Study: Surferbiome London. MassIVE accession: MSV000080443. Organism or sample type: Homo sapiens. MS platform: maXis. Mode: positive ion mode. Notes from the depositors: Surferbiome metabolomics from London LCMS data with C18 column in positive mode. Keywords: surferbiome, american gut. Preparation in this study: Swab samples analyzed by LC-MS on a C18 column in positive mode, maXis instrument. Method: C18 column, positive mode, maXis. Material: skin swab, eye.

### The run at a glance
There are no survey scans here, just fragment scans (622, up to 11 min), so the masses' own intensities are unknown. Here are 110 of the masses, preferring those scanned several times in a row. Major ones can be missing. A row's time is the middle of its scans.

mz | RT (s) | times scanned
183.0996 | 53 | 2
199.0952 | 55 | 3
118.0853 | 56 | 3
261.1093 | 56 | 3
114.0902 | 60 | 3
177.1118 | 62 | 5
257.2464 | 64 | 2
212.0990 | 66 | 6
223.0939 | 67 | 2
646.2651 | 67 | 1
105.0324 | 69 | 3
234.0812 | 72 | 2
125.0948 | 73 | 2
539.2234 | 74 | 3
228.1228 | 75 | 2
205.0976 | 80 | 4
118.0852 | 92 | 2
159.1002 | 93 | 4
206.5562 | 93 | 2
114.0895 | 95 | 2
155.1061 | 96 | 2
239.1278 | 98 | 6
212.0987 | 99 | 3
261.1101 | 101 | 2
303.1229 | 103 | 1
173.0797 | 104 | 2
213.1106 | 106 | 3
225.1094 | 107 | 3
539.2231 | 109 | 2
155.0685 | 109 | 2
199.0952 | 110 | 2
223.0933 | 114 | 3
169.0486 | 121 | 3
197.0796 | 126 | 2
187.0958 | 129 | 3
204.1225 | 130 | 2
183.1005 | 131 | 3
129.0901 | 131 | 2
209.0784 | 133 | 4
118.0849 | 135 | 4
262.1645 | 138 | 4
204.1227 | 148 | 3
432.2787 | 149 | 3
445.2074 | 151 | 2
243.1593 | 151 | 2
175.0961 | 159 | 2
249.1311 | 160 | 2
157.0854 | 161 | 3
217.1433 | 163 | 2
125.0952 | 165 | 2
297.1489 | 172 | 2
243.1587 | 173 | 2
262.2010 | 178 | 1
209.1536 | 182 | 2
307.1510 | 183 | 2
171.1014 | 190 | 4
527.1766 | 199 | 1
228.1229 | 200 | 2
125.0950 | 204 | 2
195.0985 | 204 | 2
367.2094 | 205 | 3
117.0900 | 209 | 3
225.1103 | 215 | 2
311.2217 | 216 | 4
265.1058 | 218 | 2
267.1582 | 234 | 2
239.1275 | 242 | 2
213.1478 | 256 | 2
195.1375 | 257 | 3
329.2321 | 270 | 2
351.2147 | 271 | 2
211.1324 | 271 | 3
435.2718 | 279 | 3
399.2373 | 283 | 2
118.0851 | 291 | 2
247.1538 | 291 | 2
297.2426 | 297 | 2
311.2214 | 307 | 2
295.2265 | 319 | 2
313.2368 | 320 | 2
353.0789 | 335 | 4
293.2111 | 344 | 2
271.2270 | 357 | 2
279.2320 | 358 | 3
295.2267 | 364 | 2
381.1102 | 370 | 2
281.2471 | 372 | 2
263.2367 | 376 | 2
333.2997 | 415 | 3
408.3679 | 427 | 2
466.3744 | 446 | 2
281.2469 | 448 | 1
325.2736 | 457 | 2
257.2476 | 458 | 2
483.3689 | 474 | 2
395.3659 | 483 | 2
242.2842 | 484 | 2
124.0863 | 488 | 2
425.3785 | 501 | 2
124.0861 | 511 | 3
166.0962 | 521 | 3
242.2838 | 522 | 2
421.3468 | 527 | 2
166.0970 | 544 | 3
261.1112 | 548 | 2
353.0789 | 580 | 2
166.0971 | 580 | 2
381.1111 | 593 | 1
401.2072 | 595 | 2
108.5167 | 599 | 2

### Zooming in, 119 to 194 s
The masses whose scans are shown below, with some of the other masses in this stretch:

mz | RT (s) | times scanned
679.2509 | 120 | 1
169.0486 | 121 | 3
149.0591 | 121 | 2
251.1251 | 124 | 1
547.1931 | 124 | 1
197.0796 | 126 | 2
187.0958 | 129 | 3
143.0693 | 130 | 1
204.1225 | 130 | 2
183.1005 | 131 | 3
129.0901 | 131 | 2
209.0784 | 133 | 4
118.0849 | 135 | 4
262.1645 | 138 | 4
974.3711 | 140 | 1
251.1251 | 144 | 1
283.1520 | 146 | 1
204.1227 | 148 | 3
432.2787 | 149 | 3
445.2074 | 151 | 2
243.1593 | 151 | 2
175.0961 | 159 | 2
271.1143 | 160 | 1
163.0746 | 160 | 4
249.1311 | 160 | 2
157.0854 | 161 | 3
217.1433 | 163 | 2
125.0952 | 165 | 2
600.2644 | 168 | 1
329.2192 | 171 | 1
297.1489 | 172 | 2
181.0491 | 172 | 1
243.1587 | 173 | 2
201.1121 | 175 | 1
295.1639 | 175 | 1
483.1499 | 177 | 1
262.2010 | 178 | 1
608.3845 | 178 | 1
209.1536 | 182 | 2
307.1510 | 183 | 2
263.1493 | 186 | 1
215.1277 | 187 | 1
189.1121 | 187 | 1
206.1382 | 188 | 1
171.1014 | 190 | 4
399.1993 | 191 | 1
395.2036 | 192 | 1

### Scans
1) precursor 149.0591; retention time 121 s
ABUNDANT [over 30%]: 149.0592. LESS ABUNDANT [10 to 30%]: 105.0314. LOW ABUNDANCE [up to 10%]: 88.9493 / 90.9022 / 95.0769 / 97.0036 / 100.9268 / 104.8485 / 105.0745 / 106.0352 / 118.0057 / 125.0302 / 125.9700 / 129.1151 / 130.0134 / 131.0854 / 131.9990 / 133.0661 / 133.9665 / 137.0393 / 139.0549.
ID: Best ion formula, uncertain: C9H9O2+. This scan alone may not settle the call.

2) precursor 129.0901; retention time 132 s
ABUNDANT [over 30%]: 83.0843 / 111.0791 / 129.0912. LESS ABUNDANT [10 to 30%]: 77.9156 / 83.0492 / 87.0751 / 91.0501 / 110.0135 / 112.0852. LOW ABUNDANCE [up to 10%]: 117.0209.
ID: Composition C7H13O2+; not identified further.
Peak assignments:
83.0492 = C5H7O+ loss of C2H6O
83.0843 = C6H11+ loss of CH2O2
111.0791 = C7H11O+ loss of H2O
129.0912 = precursor
Structure candidates for C7H12O2 [M+H]+, most likely first:
CC1CCC(=O)OC1C 13%
5-propyloxolan-2-one, CCCC1CCC(=O)O1 5%
none of these 82%

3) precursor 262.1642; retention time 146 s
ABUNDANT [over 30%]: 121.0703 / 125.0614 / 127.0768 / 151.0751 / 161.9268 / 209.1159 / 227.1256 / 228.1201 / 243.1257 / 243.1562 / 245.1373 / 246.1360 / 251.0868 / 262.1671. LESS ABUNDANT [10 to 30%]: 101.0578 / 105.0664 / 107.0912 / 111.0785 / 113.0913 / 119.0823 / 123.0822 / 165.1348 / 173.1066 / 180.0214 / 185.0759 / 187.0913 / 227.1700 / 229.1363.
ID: Best ion formula, uncertain: C12H24NO5+. This scan alone may not settle the call. Some main peaks are unassigned, so the spectrum may be mixed.

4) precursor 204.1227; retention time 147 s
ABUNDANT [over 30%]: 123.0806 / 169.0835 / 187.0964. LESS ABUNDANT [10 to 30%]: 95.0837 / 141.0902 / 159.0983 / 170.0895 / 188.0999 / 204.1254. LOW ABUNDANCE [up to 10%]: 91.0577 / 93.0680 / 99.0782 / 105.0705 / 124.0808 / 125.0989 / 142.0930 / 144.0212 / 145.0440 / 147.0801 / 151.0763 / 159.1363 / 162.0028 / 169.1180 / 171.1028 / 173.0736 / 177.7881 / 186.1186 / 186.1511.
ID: Ion C9H18NO4+, likely [M+NH4]+ of C9H14O4; structure open. This scan alone may not settle the call.
Peak assignments:
123.0806 = C8H11O+
141.0902 = C8H13O2+ loss of CH5NO2
187.0964 = C9H15O4+ loss of NH3

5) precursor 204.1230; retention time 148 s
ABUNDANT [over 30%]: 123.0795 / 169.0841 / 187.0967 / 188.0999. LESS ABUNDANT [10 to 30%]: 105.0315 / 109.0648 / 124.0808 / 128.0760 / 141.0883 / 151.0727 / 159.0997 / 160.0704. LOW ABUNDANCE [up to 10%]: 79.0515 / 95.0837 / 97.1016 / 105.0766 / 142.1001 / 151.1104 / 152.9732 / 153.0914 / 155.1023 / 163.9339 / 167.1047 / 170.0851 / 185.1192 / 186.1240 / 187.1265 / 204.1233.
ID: Composition C9H18NO4+; not identified further. This scan alone may not settle the call.

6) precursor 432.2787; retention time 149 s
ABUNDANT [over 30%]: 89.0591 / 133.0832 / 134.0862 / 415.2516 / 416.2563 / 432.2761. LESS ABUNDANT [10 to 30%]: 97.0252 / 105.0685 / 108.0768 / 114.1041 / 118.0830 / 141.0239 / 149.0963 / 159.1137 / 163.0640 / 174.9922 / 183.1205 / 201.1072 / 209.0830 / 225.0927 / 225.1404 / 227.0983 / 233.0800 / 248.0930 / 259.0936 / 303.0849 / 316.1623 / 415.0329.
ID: Candidate ion formulas, none certain: C22H42NO5S+, score 0.45. Mass differences fit NH3 to 415.2516. Small ions: 149.0963 C10H13O+, 89.0591 C4H9O2+.

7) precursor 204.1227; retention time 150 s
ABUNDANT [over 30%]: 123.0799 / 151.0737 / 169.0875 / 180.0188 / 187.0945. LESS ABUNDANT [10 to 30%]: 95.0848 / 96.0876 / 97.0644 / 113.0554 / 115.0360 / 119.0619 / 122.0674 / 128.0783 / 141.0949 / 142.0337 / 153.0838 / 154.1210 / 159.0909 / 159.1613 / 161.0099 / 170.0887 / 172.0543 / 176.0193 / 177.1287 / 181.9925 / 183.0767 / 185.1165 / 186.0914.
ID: Best ion formula, uncertain: C9H18NO4+. Some main peaks are unassigned, so the spectrum may be mixed.

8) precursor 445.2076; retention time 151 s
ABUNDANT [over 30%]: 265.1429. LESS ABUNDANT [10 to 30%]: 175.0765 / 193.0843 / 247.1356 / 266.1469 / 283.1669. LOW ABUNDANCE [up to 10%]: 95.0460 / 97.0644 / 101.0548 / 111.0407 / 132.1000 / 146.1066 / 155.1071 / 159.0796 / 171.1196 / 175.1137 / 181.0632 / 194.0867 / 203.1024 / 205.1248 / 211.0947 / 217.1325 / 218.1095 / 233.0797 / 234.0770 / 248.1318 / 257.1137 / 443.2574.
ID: Likely dihydrophaseic acid 4-O-glucoside, CC(C=CC1(O)C2(C)COC1(C)CC(OC1OC(CO)C(O)C(O)C1O)C2)=CC(=O)O or a close isomer (C21H32O10, [M+H]+). Class: Prenol lipids.
Peak assignments:
97.0644 = C6H9O+
159.0796 = C11H11O+
181.0632 = C13H9O+
193.0843 = C11H13O3+
211.0947 = C11H15O4+
233.0797 = C13H13O4+
265.1429 = C15H21O4+
283.1669 = C19H23O2+

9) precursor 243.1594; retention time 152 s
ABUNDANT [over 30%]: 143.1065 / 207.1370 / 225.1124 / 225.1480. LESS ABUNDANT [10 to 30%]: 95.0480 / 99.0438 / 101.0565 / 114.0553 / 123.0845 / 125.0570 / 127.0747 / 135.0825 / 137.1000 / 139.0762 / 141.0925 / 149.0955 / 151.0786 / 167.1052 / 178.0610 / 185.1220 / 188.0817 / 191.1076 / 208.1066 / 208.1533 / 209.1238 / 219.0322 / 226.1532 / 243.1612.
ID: Best ion formula, uncertain: C13H23O4+. Some main peaks are unassigned, so the spectrum may be mixed.

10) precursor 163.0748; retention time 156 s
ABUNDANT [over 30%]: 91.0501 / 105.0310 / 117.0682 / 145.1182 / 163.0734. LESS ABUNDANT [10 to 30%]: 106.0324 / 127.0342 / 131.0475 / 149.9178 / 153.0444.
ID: Composition C10H11O2+; not identified further. This scan alone may not settle the call. Some main peaks are unassigned, so the spectrum may be mixed.

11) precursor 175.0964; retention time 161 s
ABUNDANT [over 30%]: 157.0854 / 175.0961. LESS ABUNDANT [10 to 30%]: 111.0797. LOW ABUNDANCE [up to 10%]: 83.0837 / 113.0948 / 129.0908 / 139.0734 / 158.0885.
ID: Tentatively Suberic acid, O=C(O)CCCCCCC(=O)O (C8H14O4, [M+H]+).
Peak assignments:
111.0797 = C7H11O+ loss of CH2O2 + H2O
113.0948 = C7H13O+ loss of CH2O3
129.0908 = C7H13O2+ loss of CH2O2
157.0854 = C8H13O3+ loss of H2O
175.0961 = precursor
Structure candidates for C8H14O4 [M+H]+, most likely first:
Suberic acid, O=C(O)CCCCCCC(=O)O 59%
none of these 41%

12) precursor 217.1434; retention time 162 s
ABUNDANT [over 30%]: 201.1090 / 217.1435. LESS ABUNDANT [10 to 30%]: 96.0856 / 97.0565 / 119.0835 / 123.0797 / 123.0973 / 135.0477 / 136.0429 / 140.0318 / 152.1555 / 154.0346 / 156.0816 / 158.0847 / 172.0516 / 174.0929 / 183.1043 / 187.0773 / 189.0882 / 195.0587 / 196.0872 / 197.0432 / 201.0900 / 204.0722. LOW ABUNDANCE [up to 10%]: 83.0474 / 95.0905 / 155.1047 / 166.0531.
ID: Best ion formula, uncertain: C11H21O4+. This scan alone may not settle the call. Some main peaks are unassigned, so the spectrum may be mixed.

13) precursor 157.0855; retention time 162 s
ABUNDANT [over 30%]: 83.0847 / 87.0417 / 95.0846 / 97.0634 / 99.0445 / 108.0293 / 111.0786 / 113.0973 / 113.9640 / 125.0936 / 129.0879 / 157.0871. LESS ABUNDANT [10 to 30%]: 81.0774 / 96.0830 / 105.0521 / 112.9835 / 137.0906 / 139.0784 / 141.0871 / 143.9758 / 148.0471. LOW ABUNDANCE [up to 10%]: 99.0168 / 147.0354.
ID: Appears at about the same time as scan 11, and the two masses fit one molecule, C8H14O4, as [M+H]+ there and [M+H-H2O]+ here. From this scan alone: Mass differences fit CH2O2 to 111.0786, C2H4O2 to 97.0634, C2H2O3 to 83.0847. Small ions: 99.0445 C5H7O2+, 95.0846 C7H11+, 83.0847 C6H11+.

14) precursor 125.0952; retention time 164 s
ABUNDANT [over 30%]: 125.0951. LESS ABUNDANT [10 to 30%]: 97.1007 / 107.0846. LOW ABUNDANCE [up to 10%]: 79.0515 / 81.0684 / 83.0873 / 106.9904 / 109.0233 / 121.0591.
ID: Mass differences fit H2O to 107.0846, CO to 97.1007. Small ions: 107.0846 C8H11+, 97.1007 C7H13+.

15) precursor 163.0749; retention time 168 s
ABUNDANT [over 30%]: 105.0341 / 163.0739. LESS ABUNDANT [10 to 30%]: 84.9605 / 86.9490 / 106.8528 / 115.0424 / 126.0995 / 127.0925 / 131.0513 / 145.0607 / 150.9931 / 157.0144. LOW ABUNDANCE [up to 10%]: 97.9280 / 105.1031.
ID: Best ion formula, uncertain: C10H11O2+. This scan alone may not settle the call.

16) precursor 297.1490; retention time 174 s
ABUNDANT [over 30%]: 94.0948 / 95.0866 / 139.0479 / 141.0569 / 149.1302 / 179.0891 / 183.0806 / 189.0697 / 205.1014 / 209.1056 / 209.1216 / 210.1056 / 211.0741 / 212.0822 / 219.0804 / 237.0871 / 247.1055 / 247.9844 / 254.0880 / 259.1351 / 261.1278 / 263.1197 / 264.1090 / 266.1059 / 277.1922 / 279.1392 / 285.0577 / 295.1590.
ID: Best ion formula, uncertain: C19H21O3+. Some main peaks are unassigned, so the spectrum may be mixed.

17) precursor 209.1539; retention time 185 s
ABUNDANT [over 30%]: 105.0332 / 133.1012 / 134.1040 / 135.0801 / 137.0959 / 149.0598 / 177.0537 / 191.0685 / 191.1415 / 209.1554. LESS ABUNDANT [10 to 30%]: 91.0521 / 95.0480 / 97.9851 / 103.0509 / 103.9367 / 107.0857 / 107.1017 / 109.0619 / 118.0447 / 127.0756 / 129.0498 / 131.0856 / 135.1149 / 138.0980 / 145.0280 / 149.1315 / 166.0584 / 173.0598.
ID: Composition C13H21O2+; not identified further.

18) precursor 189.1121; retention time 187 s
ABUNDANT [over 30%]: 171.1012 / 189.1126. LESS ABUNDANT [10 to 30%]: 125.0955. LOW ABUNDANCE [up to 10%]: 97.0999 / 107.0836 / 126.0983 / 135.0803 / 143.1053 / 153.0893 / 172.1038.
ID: Level 2: Azelaic acid | C9H16O4 | [M+H]+ | O=C(O)CCCCCCCC(=O)O Shorthand FA 9:1;O2. Class: Fatty Acyls.
Peak assignments:
97.0999 = C7H13+ loss of C2H4O4
125.0955 = C8H13O+ loss of CH2O2 + H2O
135.0803 = C9H11O+ loss of 3 H2O
143.1053 = C8H15O2+ loss of CH2O2
171.1012 = C9H15O3+ loss of H2O
189.1126 = precursor

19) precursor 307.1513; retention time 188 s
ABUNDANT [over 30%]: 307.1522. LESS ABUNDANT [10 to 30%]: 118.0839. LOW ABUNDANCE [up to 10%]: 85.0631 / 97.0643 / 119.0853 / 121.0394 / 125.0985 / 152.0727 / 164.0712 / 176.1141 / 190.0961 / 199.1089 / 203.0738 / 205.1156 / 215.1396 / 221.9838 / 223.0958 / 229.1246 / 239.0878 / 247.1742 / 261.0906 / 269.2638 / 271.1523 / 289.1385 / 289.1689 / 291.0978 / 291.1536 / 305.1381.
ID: Best ion formula, uncertain: C15H24NaO5+. Another ion of the same compound would help confirm this.

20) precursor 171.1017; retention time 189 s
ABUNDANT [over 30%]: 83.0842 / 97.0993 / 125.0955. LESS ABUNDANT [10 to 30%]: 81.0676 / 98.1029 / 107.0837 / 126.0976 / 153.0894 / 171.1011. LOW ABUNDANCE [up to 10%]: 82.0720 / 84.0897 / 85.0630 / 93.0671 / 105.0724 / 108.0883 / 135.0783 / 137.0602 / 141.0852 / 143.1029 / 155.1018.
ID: Appears at about the same time as scan 18, and the two masses fit one molecule, C9H16O4, as [M+H]+ there and [M+H-H2O]+ here. The ion is then C9H15O3+.
Peak assignments:
83.0842 = C6H11+ loss of C3H4O3
125.0955 = C8H13O+ loss of CH2O2
153.0894 = C9H13O2+ loss of H2O
171.1011 = precursor
Structure candidates for C9H14O3 [M+H]+, most likely first:
3-butyl-3-methyloxolane-2,5-dione, CCCCC1(C)CC(=O)OC1=O 5%
3,3,4,4-tetramethyloxane-2,6-dione, CC1(C)CC(=O)OC(=O)C1(C)C 4%
3-methyl-3-propyloxane-2,6-dione, CCCC1(C)CCC(=O)OC1=O 3%
none of these 88%

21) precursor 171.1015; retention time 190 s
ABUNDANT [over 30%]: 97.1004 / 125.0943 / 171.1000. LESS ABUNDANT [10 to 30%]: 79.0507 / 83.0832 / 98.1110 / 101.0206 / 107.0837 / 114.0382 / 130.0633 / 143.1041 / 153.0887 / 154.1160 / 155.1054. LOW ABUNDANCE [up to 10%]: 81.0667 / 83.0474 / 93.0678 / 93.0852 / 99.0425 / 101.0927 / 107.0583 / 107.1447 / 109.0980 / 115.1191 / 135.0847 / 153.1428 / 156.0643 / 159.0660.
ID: Comes out with scan 18, and together they fit one molecule, C9H16O4, as [M+H]+ there and [M+H-H2O]+ here. That would make the ion C9H15O3+.

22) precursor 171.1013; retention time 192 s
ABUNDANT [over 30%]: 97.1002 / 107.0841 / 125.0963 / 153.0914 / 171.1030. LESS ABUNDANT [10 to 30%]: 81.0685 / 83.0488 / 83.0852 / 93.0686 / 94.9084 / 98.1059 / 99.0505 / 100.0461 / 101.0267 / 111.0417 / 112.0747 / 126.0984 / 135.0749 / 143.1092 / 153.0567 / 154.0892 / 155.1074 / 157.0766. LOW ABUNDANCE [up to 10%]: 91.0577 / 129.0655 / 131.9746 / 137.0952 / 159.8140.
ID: Elutes with scan 18, and together they fit one molecule, C9H16O4, as [M+H]+ there and [M+H-H2O]+ here. The ion is then C9H15O3+.
Peak assignments:
83.0488 = C5H7O+ loss of C4H8O2
83.0852 = C6H11+ loss of C3H4O3
93.0686 = C7H9+ loss of C2H6O3
97.1002 = C7H13+ loss of C2H2O3
107.0841 = C8H11+ loss of CH2O2 + H2O
125.0963 = C8H13O+ loss of CH2O2

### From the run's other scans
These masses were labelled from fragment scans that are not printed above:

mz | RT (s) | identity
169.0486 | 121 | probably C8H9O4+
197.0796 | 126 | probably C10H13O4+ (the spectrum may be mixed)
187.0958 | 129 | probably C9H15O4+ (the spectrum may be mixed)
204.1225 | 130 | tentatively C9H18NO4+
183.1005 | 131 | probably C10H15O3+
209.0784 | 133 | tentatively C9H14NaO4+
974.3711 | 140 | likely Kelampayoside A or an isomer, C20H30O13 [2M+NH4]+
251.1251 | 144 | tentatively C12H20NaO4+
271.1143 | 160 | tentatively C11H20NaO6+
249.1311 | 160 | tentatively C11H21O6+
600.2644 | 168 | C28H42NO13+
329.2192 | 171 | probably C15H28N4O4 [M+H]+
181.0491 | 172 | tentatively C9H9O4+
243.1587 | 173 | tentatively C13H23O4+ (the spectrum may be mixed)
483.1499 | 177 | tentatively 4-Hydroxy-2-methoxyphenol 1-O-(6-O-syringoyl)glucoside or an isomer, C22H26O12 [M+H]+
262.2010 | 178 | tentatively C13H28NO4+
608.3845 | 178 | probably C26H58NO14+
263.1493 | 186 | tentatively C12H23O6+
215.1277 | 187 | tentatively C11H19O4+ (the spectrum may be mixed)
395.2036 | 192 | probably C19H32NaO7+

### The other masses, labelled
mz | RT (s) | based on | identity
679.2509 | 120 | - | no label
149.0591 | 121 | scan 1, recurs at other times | tentatively C9H9O2+ (perhaps background, or a peak's tail)
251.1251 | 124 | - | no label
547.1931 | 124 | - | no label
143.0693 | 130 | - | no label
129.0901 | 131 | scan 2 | C7H13O2+
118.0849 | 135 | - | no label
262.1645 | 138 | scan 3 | tentatively C12H24NO5+ (the spectrum may be mixed)
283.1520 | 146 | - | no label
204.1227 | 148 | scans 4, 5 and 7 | probably C9H14O4 [M+NH4]+
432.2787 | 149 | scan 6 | no label
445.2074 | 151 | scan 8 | likely dihydrophaseic acid 4-O-glucoside or an isomer, C21H32O10 [M+H]+
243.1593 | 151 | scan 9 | tentatively C13H23O4+ (the spectrum may be mixed)
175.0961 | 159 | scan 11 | tentatively Suberic acid, C8H14O4 [M+H]+
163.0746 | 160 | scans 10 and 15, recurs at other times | probably C10H11O2+ (the spectrum may be mixed) (perhaps background, or a peak's tail)
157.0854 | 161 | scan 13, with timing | probably [M+H-H2O]+ of the molecule that gives 175.0961 (tentatively Suberic acid)
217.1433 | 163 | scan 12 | tentatively C11H21O4+ (the spectrum may be mixed)
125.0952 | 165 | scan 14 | no label
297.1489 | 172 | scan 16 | tentatively C19H21O3+ (the spectrum may be mixed)
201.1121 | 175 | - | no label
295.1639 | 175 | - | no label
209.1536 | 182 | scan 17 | probably C13H21O2+
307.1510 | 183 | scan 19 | tentatively C15H24NaO5+
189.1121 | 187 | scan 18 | putatively Azelaic acid, C9H16O4 [M+H]+
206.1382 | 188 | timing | probably [M+NH4]+ of the molecule that gives 189.1121 (putatively Azelaic acid)
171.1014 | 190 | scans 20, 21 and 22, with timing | probably [M+H-H2O]+ of the molecule that gives 189.1121 (putatively Azelaic acid)
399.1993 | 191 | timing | probably [2M+Na]+ of the molecule that gives 189.1121 (putatively Azelaic acid)

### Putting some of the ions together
- At 159 s, 2 masses probably come from one molecule, tentatively Suberic acid (C8H14O4): 175.0961 [M+H]+ and 157.0854 [M+H-H2O]+.
- At 187 s, 4 masses probably come from one molecule, putatively Azelaic acid (C9H16O4): 189.1121 [M+H]+, 206.1382 [M+NH4]+, 171.1014 [M+H-H2O]+ and 399.1993 [2M+Na]+.